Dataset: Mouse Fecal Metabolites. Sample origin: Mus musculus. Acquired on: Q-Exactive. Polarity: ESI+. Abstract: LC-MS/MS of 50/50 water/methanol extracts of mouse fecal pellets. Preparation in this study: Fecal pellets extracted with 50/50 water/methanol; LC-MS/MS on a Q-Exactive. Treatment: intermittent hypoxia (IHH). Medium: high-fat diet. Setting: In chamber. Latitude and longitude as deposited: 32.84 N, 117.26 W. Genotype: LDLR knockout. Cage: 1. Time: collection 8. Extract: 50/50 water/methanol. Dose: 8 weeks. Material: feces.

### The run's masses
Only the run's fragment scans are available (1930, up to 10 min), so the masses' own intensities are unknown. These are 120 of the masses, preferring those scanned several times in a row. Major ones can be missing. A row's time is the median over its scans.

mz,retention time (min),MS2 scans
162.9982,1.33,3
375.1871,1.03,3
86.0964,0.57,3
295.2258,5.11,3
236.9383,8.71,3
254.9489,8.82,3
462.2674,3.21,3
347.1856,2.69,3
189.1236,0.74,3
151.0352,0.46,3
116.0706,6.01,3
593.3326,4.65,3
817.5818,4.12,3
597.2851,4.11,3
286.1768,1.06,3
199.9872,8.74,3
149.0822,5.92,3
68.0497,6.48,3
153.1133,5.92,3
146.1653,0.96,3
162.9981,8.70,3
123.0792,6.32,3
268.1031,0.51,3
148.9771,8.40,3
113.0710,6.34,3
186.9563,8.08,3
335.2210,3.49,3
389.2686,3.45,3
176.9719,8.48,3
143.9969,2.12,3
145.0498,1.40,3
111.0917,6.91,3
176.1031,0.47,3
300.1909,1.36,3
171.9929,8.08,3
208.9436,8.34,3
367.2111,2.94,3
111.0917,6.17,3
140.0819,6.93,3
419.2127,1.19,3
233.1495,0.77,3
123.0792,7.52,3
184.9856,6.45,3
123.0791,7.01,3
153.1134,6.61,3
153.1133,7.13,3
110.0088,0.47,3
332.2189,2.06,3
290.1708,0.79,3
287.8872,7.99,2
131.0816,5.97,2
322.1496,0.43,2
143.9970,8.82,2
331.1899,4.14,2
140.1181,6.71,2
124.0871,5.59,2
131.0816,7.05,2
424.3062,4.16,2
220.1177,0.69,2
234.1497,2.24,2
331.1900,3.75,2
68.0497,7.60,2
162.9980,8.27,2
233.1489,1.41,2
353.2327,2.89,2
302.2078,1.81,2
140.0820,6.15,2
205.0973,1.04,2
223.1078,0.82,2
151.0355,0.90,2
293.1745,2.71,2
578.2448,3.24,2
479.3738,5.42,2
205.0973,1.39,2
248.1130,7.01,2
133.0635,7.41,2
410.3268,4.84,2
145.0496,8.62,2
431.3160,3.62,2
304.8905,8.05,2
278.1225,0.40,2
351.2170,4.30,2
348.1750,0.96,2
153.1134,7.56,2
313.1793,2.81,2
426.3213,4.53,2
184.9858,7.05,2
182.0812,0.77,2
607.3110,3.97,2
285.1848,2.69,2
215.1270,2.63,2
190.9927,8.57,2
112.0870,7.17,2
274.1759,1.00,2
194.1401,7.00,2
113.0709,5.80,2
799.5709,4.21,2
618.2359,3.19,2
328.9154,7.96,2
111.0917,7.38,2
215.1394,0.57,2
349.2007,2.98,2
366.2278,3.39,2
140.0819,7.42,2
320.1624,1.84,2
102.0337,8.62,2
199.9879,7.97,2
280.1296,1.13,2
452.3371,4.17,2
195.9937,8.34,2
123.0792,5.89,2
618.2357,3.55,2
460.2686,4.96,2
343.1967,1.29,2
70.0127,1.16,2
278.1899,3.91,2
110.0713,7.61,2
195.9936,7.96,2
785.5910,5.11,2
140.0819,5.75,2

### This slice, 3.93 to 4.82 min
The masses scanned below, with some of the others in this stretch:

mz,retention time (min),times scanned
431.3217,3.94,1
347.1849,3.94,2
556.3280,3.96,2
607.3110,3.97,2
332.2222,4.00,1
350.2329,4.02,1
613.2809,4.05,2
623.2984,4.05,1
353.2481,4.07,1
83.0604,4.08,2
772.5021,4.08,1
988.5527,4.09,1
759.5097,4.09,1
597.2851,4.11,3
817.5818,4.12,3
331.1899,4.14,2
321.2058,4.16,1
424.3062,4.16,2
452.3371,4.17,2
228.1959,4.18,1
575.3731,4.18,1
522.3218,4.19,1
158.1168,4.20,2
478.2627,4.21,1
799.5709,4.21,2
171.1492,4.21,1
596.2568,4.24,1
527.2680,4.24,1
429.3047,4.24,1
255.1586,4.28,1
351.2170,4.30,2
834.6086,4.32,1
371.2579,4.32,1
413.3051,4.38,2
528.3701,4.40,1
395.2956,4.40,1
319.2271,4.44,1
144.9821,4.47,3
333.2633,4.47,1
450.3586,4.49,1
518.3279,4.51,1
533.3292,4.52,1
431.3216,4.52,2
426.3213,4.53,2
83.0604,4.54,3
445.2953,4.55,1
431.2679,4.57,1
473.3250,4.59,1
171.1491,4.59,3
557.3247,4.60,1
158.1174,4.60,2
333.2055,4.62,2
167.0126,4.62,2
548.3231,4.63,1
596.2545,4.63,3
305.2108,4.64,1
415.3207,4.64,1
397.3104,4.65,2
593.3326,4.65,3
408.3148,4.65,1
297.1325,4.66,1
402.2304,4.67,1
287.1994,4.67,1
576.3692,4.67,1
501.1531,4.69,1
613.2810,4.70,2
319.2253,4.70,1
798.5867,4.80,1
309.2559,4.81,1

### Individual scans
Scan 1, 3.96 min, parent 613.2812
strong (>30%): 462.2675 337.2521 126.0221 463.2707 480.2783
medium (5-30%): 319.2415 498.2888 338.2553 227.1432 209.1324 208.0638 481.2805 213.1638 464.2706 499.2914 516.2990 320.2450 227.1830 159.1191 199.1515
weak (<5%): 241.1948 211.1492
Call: [M+NH4]+ of C26H45NO10S2; a weak lead is 3-Sulfocholyltaurine, CC(CCC(=O)NCCS(=O)(=O)O)C1CCC2C3C(O)CC4CC(OS(=O)(=O)O)CCC4(C)C3CC(O)C12C or something close to it. Class: Steroids and steroid derivatives.
Fragment ions:
516.2990 C26H46NO7S+ (H3NO3S lost)
498.2888 C23H48NO6S2+ (C3HNO4 lost)
241.1948 C18H25+
227.1830 C14H27S+
227.1432 C16H19O+
213.1638 C16H21+
208.0638 C7H14NO4S+
199.1515 C12H23S+
126.0221 C2H8NO3S+
Possible structures for C26H45NO10S2 [M+NH4]+ (probability):
0.28 3-Sulfocholyltaurine, CC(CCC(=O)NCCS(=O)(=O)O)C1CCC2C3C(O)CC4CC(OS(=O)(=O)O)CCC4(C)C3CC(O)C12C
0.14 CC(CCC(=O)NCCS(=O)(=O)O)C1CCC2C3C(OS(=O)(=O)O)CC4CC(O)CCC4(C)C3CC(O)C12C
0.03 CC(CCC(=O)NCCS(=O)(=O)O)C1CCC2C3C(O)CC4CC(O)CCC4(C)C3CC(OS(=O)(=O)O)C12C (in silico)
0.55 none of these

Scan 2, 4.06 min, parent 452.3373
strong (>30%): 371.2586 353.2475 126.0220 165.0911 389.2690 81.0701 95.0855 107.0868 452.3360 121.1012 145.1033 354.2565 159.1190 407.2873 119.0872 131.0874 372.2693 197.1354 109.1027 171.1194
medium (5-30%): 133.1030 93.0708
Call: The ion is C26H46NO5+. A better scan would help confirm this.
Fragment ions:
452.3360 C26H46NO5+ (precursor)
389.2690 C24H37O4+
371.2586 C24H35O3+
354.2565 C24H34O2+•
353.2475 C24H33O2+
165.0911 C10H13O2+
121.1012 C9H13+
95.0855 C7H11+
93.0708 C7H9+
81.0701 C6H9+

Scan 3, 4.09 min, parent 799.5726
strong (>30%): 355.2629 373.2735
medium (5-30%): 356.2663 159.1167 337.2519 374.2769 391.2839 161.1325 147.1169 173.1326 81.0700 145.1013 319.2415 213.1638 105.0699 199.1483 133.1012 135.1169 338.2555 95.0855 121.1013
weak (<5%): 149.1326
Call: Tentative composition C48H79O9+. Another ion of the same compound would help confirm this.
Fragment ions:
391.2839 C24H39O4+
373.2735 C24H37O3+
355.2629 C24H35O2+
337.2519 C24H33O+
319.2415 C24H31+
213.1638 C16H21+
199.1483 C15H19+
173.1326 C13H17+
161.1325 C12H17+
159.1167 C12H15+
149.1326 C11H17+
147.1169 C11H15+
145.1013 C11H13+
135.1169 C10H15+
133.1012 C10H13+
121.1013 C9H13+
105.0699 C8H9+
95.0855 C7H11+
81.0700 C6H9+

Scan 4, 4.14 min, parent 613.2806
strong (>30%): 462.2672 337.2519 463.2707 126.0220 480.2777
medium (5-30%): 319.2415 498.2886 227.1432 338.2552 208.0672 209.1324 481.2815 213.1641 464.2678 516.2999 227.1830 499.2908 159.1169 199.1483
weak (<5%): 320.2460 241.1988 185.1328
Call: [M+NH4]+ of C26H45NO10S2; a weak lead is 3-Sulfocholyltaurine, CC(CCC(=O)NCCS(=O)(=O)O)C1CCC2C3C(O)CC4CC(OS(=O)(=O)O)CCC4(C)C3CC(O)C12C or something close to it.
Fragment ions:
516.2999 C26H46NO7S+ (H3NO3S lost)
498.2886 C23H48NO6S2+ (C3HNO4 lost)
480.2777 C22H42NO10+ (C4H7NS2 lost)
462.2672 C22H40NO9+ (C4H9NOS2 lost)
227.1830 C14H27S+
227.1432 C16H19O+
213.1641 C16H21+
208.0672 C10H12N2OS+•
199.1483 C15H19+
159.1169 C12H15+
126.0220 C2H8NO3S+
Possible structures for C26H45NO10S2 [M+NH4]+ (probability):
0.28 3-Sulfocholyltaurine, CC(CCC(=O)NCCS(=O)(=O)O)C1CCC2C3C(O)CC4CC(OS(=O)(=O)O)CCC4(C)C3CC(O)C12C
0.14 CC(CCC(=O)NCCS(=O)(=O)O)C1CCC2C3C(OS(=O)(=O)O)CC4CC(O)CCC4(C)C3CC(O)C12C
0.03 CC(CCC(=O)NCCS(=O)(=O)O)C1CCC2C3C(O)CC4CC(O)CCC4(C)C3CC(OS(=O)(=O)O)C12C (in silico)
0.55 none of these

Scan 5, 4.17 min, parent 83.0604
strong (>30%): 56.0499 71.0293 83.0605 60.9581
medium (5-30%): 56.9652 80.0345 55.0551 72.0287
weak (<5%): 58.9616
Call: The ion is C4H7N2+. A better scan would help confirm this.

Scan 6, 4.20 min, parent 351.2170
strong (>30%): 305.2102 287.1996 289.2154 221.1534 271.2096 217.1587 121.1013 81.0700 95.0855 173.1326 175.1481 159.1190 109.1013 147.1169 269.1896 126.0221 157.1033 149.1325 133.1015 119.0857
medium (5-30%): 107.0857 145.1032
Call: C20H31O5+; most likely C20H30O5 as [M+H]+. No structure assigned. A better scan would help confirm this.
Fragment ions:
305.2102 C19H29O3+ (CH2O2 lost)
289.2154 C19H29O2+ (CH2O3 lost)
287.1996 C19H27O2+ (CH2O2 + H2O lost)
269.1896 C19H25O+
221.1534 C14H21O2+ (C6H10O3 lost)
217.1587 C15H21O+ (C5H10O4 lost)
175.1481 C13H19+ (C7H12O5 lost)
173.1326 C13H17+ (C7H14O5 lost)
149.1325 C11H17+
147.1169 C11H15+
133.1015 C10H13+
121.1013 C9H13+
119.0857 C9H11+
109.1013 C8H13+
107.0857 C8H11+
95.0855 C7H11+
81.0700 C6H9+

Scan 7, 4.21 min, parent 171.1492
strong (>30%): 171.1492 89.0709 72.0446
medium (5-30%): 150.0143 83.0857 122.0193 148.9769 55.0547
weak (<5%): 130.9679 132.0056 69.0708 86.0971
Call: [M+H]+ of C9H18N2O; best candidate, uncertain: 3-Cyclohexyl-1,1-dimethylurea, CN(C)C(=O)NC1CCCCC1.
Fragment ions:
171.1492 C9H19N2O+ (precursor)
89.0709 C3H9N2O+ (C6H10 lost)
86.0971 C5H12N+ (C4H7NO lost)
83.0857 C6H11+ (C3H8N2O lost)
72.0446 C3H6NO+ (C6H13N lost)
69.0708 C5H9+ (C4H10N2O lost)
55.0547 C4H7+ (C5H12N2O lost)
Possible structures for C9H18N2O [M+H]+ (probability):
0.63 3-Cyclohexyl-1,1-dimethylurea, CN(C)C(=O)NC1CCCCC1
0.37 none of these

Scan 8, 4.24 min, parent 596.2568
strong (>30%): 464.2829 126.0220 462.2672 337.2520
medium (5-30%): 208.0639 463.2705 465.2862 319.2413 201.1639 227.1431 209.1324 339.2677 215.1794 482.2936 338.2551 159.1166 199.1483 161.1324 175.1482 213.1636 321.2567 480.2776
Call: [M+H]+ of C26H45NO10S2; a weak lead is 3-Sulfocholyltaurine, CC(CCC(=O)NCCS(=O)(=O)O)C1CCC2C3C(O)CC4CC(OS(=O)(=O)O)CCC4(C)C3CC(O)C12C or something close to it.
Fragment ions:
482.2936 C22H44NO10+ (C4H2S2 lost)
480.2776 C22H42NO10+ (C4H4S2 lost)
464.2829 C22H42NO9+ (C4H4OS2 lost)
462.2672 C22H40NO9+ (C4H6OS2 lost)
339.2677 C24H35O+
337.2520 C24H33O+
321.2567 C24H33+
319.2413 C24H31+
227.1431 C16H19O+
215.1794 C16H23+
213.1636 C16H21+
209.1324 C16H17+
208.0639 C7H14NO4S+
201.1639 C15H21+
199.1483 C15H19+
175.1482 C13H19+
161.1324 C12H17+
159.1166 C12H15+
126.0220 C2H8NO3S+
Possible structures for C26H45NO10S2 [M+H]+ (probability):
0.17 3-Sulfocholyltaurine, CC(CCC(=O)NCCS(=O)(=O)O)C1CCC2C3C(O)CC4CC(OS(=O)(=O)O)CCC4(C)C3CC(O)C12C
0.09 CC(CCC(=O)NCCS(=O)(=O)O)C1CCC2C3C(OS(=O)(=O)O)CC4CC(O)CCC4(C)C3CC(O)C12C
0.05 CC(CCC(=O)NCCS(=O)(=O)O)C1CCC2C3C(OS(=O)(=O)O)C(O)C4CC(O)CCC4(C)C3CCC12C
0.69 none of these

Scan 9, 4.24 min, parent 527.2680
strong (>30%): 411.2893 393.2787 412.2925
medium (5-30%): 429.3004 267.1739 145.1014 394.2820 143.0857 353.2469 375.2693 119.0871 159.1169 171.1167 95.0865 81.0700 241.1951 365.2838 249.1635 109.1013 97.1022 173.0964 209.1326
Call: C27H43O8S+; most likely C27H42O8S as [M+H]+. No structure assigned. Class: Steroids and steroid derivatives.
Fragment ions:
429.3004 C27H41O4+ (H2O4S lost)
375.2693 C24H39OS+ (C3H4O7 lost)
365.2838 C26H37O+
353.2469 C24H33O2+
267.1739 C19H23O+
249.1635 C19H21+
241.1951 C18H25+
209.1326 C16H17+
173.0964 C12H13O+
171.1167 C13H15+
159.1169 C12H15+
145.1014 C11H13+
143.0857 C11H11+
109.1013 C8H13+
97.1022 C7H13+
95.0865 C7H11+
81.0700 C6H9+

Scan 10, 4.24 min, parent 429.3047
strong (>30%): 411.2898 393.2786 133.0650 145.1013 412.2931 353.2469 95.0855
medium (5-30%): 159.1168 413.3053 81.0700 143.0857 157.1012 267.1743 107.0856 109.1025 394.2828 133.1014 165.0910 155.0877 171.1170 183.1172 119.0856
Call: Small ions: 171.1170 C13H15+, 159.1168 C12H15+, 157.1012 C12H13+, 145.1013 C11H13+, 143.0857 C11H11+, 133.1014 C10H13+, 119.0856 C9H11+, 107.0856 C8H11+, 95.0855 C7H11+, 81.0700 C6H9+. Formula: undetermined. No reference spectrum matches.

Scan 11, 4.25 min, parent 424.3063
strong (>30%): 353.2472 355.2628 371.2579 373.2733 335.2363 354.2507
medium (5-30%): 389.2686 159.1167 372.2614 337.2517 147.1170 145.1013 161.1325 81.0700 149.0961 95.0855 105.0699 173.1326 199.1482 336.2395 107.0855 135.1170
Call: [M+NH4]+ of C24H38O5; a weak lead is 3-alpha-7-beta-12-keto, CC(CCC(=O)O)C1CCC2C3C(O)CC4CC(O)CCC4(C)C3CC(=O)C12C or something close to it. Class: Steroids and steroid derivatives.
Fragment ions:
389.2686 C24H37O4+ (H2O + NH3 lost)
371.2579 C24H35O3+ (2 H2O + NH3 lost)
353.2472 C24H33O2+
335.2363 C24H31O+
199.1482 C15H19+
173.1326 C13H17+
161.1325 C12H17+
159.1167 C12H15+
149.0961 C10H13O+
147.1170 C11H15+
145.1013 C11H13+
135.1170 C10H15+
107.0855 C8H11+
105.0699 C8H9+
95.0855 C7H11+
81.0700 C6H9+
Possible structures for C24H38O5 [M+NH4]+ (probability):
0.16 3-alpha-7-beta-12-keto, CC(CCC(=O)O)C1CCC2C3C(O)CC4CC(O)CCC4(C)C3CC(=O)C12C
0.08 CC(CCC(=O)O)C1CCC2C3C(O)C(=O)C4CC(O)CCC4(C)C3CCC12C
0.06 CC(CCC(=O)O)C1CCC2C3CCC4CC(O)CCC4(C)C3CC(=O)OC12C
0.04 CC(CCC(=O)O)C1CCC2C3C(O)CC4CC(O)CCC4(C)C3C(=O)CC12C
0.04 3alpha,12beta-Dihydroxy-11-oxo-5beta-cholan-24-oic Acid, CC(CCC(=O)O)C1CCC2C3CCC4CC(O)CCC4(C)C3C(=O)C(O)C12C
0.62 none of these

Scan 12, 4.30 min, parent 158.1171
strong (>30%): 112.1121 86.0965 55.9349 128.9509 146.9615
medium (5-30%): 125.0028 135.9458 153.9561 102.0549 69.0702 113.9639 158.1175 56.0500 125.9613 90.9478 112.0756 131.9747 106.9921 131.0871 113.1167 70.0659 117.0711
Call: C8H16NO2+; most likely C8H15NO2 as [M+H]+. No structure assigned. Some main peaks are unassigned, so the spectrum may be mixed.

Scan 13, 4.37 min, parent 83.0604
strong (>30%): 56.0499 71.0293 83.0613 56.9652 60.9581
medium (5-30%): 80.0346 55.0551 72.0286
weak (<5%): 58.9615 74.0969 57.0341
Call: The ion is C4H7N2+. A better scan would help confirm this.

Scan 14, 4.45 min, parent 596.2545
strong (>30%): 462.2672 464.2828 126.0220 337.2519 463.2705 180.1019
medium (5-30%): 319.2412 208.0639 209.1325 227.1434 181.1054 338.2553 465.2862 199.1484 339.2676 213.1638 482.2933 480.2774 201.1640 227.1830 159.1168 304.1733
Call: [M+H]+ of C26H45NO10S2; a weak lead is 3-Sulfocholyltaurine, CC(CCC(=O)NCCS(=O)(=O)O)C1CCC2C3C(O)CC4CC(OS(=O)(=O)O)CCC4(C)C3CC(O)C12C or something close to it.
Fragment ions:
482.2933 C22H44NO10+ (C4H2S2 lost)
480.2774 C22H42NO10+ (C4H4S2 lost)
464.2828 C22H42NO9+ (C4H4OS2 lost)
462.2672 C22H40NO9+ (C4H6OS2 lost)
339.2676 C24H35O+
337.2519 C24H33O+
319.2412 C24H31+
304.1733 C18H26NOS+
227.1830 C14H27S+
227.1434 C16H19O+
213.1638 C16H21+
209.1325 C16H17+
208.0639 C7H14NO4S+
201.1640 C15H21+
199.1484 C15H19+
181.1054 C11H17S+
180.1019 C10H14NO2+
159.1168 C12H15+
126.0220 C2H8NO3S+
Possible structures for C26H45NO10S2 [M+H]+ (probability):
0.18 3-Sulfocholyltaurine, CC(CCC(=O)NCCS(=O)(=O)O)C1CCC2C3C(O)CC4CC(OS(=O)(=O)O)CCC4(C)C3CC(O)C12C
0.09 CC(CCC(=O)NCCS(=O)(=O)O)C1CCC2C3C(OS(=O)(=O)O)CC4CC(O)CCC4(C)C3CC(O)C12C
0.05 CC(CCC(=O)NCCS(=O)(=O)O)C1CCC2C3C(OS(=O)(=O)O)C(O)C4CC(O)CCC4(C)C3CCC12C
0.68 none of these

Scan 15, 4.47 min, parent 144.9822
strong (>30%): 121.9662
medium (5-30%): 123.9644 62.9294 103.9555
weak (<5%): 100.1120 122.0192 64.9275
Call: Reads as inorganic or metal-containing ion.

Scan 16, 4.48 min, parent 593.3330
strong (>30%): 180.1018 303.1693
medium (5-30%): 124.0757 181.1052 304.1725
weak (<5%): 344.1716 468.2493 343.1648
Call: [M+H]+ of C33H44N4O6; best candidate, uncertain: Urobilinogen, CCC1=C(C)C(Cc2[nH]c(Cc3[nH]c(CC4NC(=O)C(C)=C4CC)c(C)c3CCC(=O)O)c(CCC(=O)O)c2C)NC1=O.
Fragment ions:
303.1693 C17H23N2O3+
180.1018 C10H14NO2+
124.0757 C7H10NO+
Possible structures for C33H44N4O6 [M+H]+ (probability):
0.65 Urobilinogen, CCC1=C(C)C(Cc2[nH]c(Cc3[nH]c(CC4NC(=O)C(C)=C4CC)c(C)c3CCC(=O)O)c(CCC(=O)O)c2C)NC1=O
0.06 CCC1=C(C)C(Cc2[nH]c(Cc3[nH]c(CC4NC(=O)C(CC)=C4C)c(C)c3CCC(=O)O)c(CCC(=O)O)c2C)NC1=O
0.29 none of these

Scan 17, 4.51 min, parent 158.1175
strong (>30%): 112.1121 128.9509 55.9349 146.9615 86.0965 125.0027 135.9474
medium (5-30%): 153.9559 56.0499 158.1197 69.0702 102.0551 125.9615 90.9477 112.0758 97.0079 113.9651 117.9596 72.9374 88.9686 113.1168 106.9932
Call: C8H16NO2+; most likely C8H15NO2 as [M+H]+. No structure assigned. Some main peaks are unassigned, so the spectrum may be mixed.

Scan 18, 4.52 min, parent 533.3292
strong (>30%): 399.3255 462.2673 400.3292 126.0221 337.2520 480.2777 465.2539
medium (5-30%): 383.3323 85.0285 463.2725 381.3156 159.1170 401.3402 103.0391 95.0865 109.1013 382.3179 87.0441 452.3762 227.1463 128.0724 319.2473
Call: Tentative composition C26H49N2O7S+. A better scan would help confirm this.
Fragment ions:
480.2777 C26H42NO5S+ (2 H2O + NH3 lost)
465.2539 C25H39NO5S+•
462.2673 C26H40NO4S+
401.3402 C22H45N2O4+ (C4H4O3S lost)
383.3323 C24H47OS+ (C2H2N2O6 lost)
227.1463 C13H23OS+
159.1170 C12H15+
126.0221 C2H8NO3S+
109.1013 C8H13+
103.0391 C4H7O3+
95.0865 C7H11+
87.0441 C4H7O2+
85.0285 C4H5O2+

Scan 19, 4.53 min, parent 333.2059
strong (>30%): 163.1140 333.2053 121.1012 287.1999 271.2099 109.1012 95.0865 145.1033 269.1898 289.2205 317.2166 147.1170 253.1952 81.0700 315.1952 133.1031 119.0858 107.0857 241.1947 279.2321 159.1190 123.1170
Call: C20H29O4+; most likely C20H28O4 as [M+H]+. No structure assigned.
Fragment ions:
333.2053 C20H29O4+ (precursor)
315.1952 C20H27O3+ (H2O lost)
287.1999 C19H27O2+ (CH2O2 lost)
269.1898 C19H25O+ (CH2O2 + H2O lost)
253.1952 C19H25+ (CH4O4 lost)
241.1947 C18H25+ (C2H4O4 lost)
147.1170 C11H15+ (C9H14O4 lost)
123.1170 C9H15+
121.1012 C9H13+
119.0858 C9H11+
109.1012 C8H13+
107.0857 C8H11+
95.0865 C7H11+
81.0700 C6H9+

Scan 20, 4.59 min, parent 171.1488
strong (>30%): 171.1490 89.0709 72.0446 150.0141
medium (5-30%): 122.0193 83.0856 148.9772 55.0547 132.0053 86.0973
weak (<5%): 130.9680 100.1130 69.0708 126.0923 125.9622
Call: [M+H]+ of C9H18N2O; best candidate, uncertain: 3-Cyclohexyl-1,1-dimethylurea, CN(C)C(=O)NC1CCCCC1. Class: Organic carbonic acids and derivatives.
Fragment ions:
171.1490 C9H19N2O+ (precursor)
100.1130 C6H14N+ (C3H5NO lost)
89.0709 C3H9N2O+ (C6H10 lost)
86.0973 C5H12N+ (C4H7NO lost)
83.0856 C6H11+ (C3H8N2O lost)
72.0446 C3H6NO+ (C6H13N lost)
69.0708 C5H9+ (C4H10N2O lost)
55.0547 C4H7+ (C5H12N2O lost)
Possible structures for C9H18N2O [M+H]+ (probability):
0.63 3-Cyclohexyl-1,1-dimethylurea, CN(C)C(=O)NC1CCCCC1
0.37 none of these

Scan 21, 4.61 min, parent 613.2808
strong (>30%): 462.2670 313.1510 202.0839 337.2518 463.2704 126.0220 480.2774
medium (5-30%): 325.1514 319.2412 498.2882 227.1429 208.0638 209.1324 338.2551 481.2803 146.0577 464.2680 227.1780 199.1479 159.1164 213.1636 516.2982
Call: [M+NH4]+ of C26H45NO10S2; a weak lead is 3-Sulfocholyltaurine, CC(CCC(=O)NCCS(=O)(=O)O)C1CCC2C3C(O)CC4CC(OS(=O)(=O)O)CCC4(C)C3CC(O)C12C or something close to it.
Fragment ions:
516.2982 C26H46NO7S+ (H3NO3S lost)
480.2774 C22H42NO10+ (C4H7NS2 lost)
464.2680 C22H42NO7S+ (C4H7NO3S lost)
462.2670 C22H40NO9+ (C4H9NOS2 lost)
227.1780 C17H23+
227.1429 C16H19O+
213.1636 C16H21+
208.0638 C7H14NO4S+
199.1479 C15H19+
159.1164 C12H15+
126.0220 C2H8NO3S+
Possible structures for C26H45NO10S2 [M+NH4]+ (probability):
0.16 3-Sulfocholyltaurine, CC(CCC(=O)NCCS(=O)(=O)O)C1CCC2C3C(O)CC4CC(OS(=O)(=O)O)CCC4(C)C3CC(O)C12C
0.04 CC(CCC(=O)NCCS(=O)(=O)O)C1CCC2C3C(OS(=O)(=O)O)CC4CC(O)CCC4(C)C3CC(O)C12C
0.80 none of these

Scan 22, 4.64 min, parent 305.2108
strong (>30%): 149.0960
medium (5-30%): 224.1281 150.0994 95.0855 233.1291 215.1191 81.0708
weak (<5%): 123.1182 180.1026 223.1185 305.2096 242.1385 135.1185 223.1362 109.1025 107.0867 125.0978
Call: C19H29O3+; most likely C19H28O3 as [M+H]+. No structure assigned. A better scan would help confirm this.
Fragment ions:
305.2096 C19H29O3+ (precursor)
149.0960 C10H13O+ (C9H16O2 lost)
95.0855 C7H11+
81.0708 C6H9+

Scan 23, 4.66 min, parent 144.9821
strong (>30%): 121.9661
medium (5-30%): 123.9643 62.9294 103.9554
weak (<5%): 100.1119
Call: Reads as inorganic or metal-containing ion.

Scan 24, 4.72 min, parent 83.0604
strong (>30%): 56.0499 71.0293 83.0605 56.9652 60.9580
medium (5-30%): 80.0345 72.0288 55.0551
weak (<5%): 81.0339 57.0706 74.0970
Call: The ion is C4H7N2+. A better scan would help confirm this. Some main peaks are unassigned, so the spectrum may be mixed.

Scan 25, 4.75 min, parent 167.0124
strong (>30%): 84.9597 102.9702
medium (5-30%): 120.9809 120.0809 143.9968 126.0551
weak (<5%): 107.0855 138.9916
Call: Reads as calcium adduct ion (CaC5H7N2O2+). A better scan would help confirm this.

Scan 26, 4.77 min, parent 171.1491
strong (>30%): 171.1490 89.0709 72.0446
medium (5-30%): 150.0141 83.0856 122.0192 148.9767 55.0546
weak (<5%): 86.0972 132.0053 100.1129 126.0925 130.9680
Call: [M+H]+ of C9H18N2O; best candidate, uncertain: 3-Cyclohexyl-1,1-dimethylurea, CN(C)C(=O)NC1CCCCC1.
Fragment ions:
171.1490 C9H19N2O+ (precursor)
126.0925 C7H12NO+ (C2H7N lost)
100.1129 C6H14N+ (C3H5NO lost)
89.0709 C3H9N2O+ (C6H10 lost)
86.0972 C5H12N+ (C4H7NO lost)
83.0856 C6H11+ (C3H8N2O lost)
72.0446 C3H6NO+ (C6H13N lost)
55.0546 C4H7+ (C5H12N2O lost)
Possible structures for C9H18N2O [M+H]+ (probability):
0.63 3-Cyclohexyl-1,1-dimethylurea, CN(C)C(=O)NC1CCCCC1
0.37 none of these

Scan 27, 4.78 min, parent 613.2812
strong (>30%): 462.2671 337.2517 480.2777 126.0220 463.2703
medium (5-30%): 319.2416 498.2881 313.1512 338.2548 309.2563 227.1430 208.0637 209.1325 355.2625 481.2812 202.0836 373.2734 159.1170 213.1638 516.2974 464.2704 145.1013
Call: [M+NH4]+ of C26H45NO10S2; a weak lead is 3-Sulfocholyltaurine, CC(CCC(=O)NCCS(=O)(=O)O)C1CCC2C3C(O)CC4CC(OS(=O)(=O)O)CCC4(C)C3CC(O)C12C or something close to it.
Fragment ions:
516.2974 C26H46NO7S+ (H3NO3S lost)
480.2777 C22H42NO10+ (C4H7NS2 lost)
462.2671 C22H40NO9+ (C4H9NOS2 lost)
355.2625 C24H35O2+
309.2563 C23H33+
227.1430 C16H19O+
213.1638 C16H21+
208.0637 C7H14NO4S+
159.1170 C12H15+
145.1013 C11H13+
126.0220 C2H8NO3S+
Possible structures for C26H45NO10S2 [M+NH4]+ (probability):
0.28 3-Sulfocholyltaurine, CC(CCC(=O)NCCS(=O)(=O)O)C1CCC2C3C(O)CC4CC(OS(=O)(=O)O)CCC4(C)C3CC(O)C12C
0.14 CC(CCC(=O)NCCS(=O)(=O)O)C1CCC2C3C(OS(=O)(=O)O)CC4CC(O)CCC4(C)C3CC(O)C12C
0.03 CC(CCC(=O)NCCS(=O)(=O)O)C1CCC2C3C(O)CC4CC(O)CCC4(C)C3CC(OS(=O)(=O)O)C12C (in silico)
0.55 none of these

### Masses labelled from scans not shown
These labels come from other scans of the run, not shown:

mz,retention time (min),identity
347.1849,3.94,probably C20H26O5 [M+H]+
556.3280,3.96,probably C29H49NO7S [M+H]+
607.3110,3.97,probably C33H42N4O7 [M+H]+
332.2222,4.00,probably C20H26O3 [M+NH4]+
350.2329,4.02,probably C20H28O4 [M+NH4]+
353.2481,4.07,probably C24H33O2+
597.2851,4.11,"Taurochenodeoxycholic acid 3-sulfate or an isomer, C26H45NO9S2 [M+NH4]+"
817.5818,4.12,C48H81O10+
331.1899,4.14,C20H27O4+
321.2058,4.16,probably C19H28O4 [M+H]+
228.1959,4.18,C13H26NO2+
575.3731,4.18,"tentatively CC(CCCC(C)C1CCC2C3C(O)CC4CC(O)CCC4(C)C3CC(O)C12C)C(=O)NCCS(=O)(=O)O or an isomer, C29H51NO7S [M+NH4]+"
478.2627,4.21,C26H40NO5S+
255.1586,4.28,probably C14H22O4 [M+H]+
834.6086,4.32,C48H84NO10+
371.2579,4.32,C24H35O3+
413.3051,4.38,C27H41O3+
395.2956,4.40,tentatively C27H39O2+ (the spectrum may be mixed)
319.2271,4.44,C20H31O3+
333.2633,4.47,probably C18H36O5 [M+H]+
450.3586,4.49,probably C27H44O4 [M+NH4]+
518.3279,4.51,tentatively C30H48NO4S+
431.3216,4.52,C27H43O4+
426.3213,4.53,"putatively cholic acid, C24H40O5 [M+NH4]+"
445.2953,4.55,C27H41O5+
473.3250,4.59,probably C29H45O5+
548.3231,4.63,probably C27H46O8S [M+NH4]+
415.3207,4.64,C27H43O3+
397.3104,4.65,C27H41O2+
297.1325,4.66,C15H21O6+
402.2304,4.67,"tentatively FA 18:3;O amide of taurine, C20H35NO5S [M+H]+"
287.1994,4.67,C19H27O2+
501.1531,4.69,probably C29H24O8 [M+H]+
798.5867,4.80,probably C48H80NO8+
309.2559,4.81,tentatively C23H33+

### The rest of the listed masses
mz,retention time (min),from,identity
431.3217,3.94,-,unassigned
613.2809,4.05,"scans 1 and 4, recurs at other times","tentatively 3-Sulfocholyltaurine or an isomer, C26H45NO10S2 [M+NH4]+ (perhaps background, or a peak's tail)"
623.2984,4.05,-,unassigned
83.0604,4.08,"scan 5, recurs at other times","probably C4H7N2+ (perhaps background, or a peak's tail)"
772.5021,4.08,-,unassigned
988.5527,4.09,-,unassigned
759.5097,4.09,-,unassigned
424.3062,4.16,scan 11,"tentatively 3-alpha-7-beta-12-keto or an isomer, C24H38O5 [M+NH4]+"
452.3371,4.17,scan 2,probably C26H46NO5+
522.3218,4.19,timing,probably [M+H-2H2O]+ of the molecule that gives 575.3731 (C29H51NO7S)
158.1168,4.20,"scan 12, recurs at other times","probably C8H15NO2 [M+H]+ (the spectrum may be mixed) (perhaps background, or a peak's tail)"
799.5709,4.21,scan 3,tentatively C48H79O9+
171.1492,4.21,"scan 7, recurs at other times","tentatively 3-Cyclohexyl-1,1-dimethylurea, C9H18N2O [M+H]+ (perhaps background, or a peak's tail)"
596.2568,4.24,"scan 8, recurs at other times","tentatively 3-Sulfocholyltaurine or an isomer, C26H45NO10S2 [M+H]+ (perhaps background, or a peak's tail)"
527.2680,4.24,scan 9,probably C27H42O8S [M+H]+
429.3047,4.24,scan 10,unassigned
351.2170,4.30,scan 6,probably C20H30O5 [M+H]+
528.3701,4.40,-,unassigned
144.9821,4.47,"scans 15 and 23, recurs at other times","probably an inorganic or metal-containing ion (perhaps background, or a peak's tail)"
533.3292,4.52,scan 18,tentatively C26H49N2O7S+
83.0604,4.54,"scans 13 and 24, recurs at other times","probably C4H7N2+ (perhaps background, or a peak's tail)"
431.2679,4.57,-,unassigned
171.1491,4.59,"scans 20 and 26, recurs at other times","tentatively 3-Cyclohexyl-1,1-dimethylurea, C9H18N2O [M+H]+ (perhaps background, or a peak's tail)"
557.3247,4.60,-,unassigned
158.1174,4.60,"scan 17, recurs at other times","probably C8H15NO2 [M+H]+ (the spectrum may be mixed) (perhaps background, or a peak's tail)"
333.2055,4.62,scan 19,probably C20H28O4 [M+H]+
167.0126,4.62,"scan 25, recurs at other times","probably a calcium adduct ion (perhaps background, or a peak's tail)"
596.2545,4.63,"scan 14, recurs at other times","tentatively 3-Sulfocholyltaurine or an isomer, C26H45NO10S2 [M+H]+ (perhaps background, or a peak's tail)"
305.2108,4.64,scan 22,probably C19H28O3 [M+H]+
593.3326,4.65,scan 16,"tentatively Urobilinogen, C33H44N4O6 [M+H]+"
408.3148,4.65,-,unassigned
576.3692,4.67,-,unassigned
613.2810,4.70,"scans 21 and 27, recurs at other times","tentatively 3-Sulfocholyltaurine or an isomer, C26H45NO10S2 [M+NH4]+ (perhaps background, or a peak's tail)"
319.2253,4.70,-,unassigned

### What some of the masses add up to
- At 4.18 min, 2 masses probably come from one molecule, tentatively CC(CCCC(C)C1CCC2C3C(O)CC4CC(O)CCC4(C)C3CC(O)C12C)C(=O)NCCS(=O)(=O)O or an isomer (C29H51NO7S): 575.3731 [M+NH4]+ and 522.3218 [M+H-2H2O]+.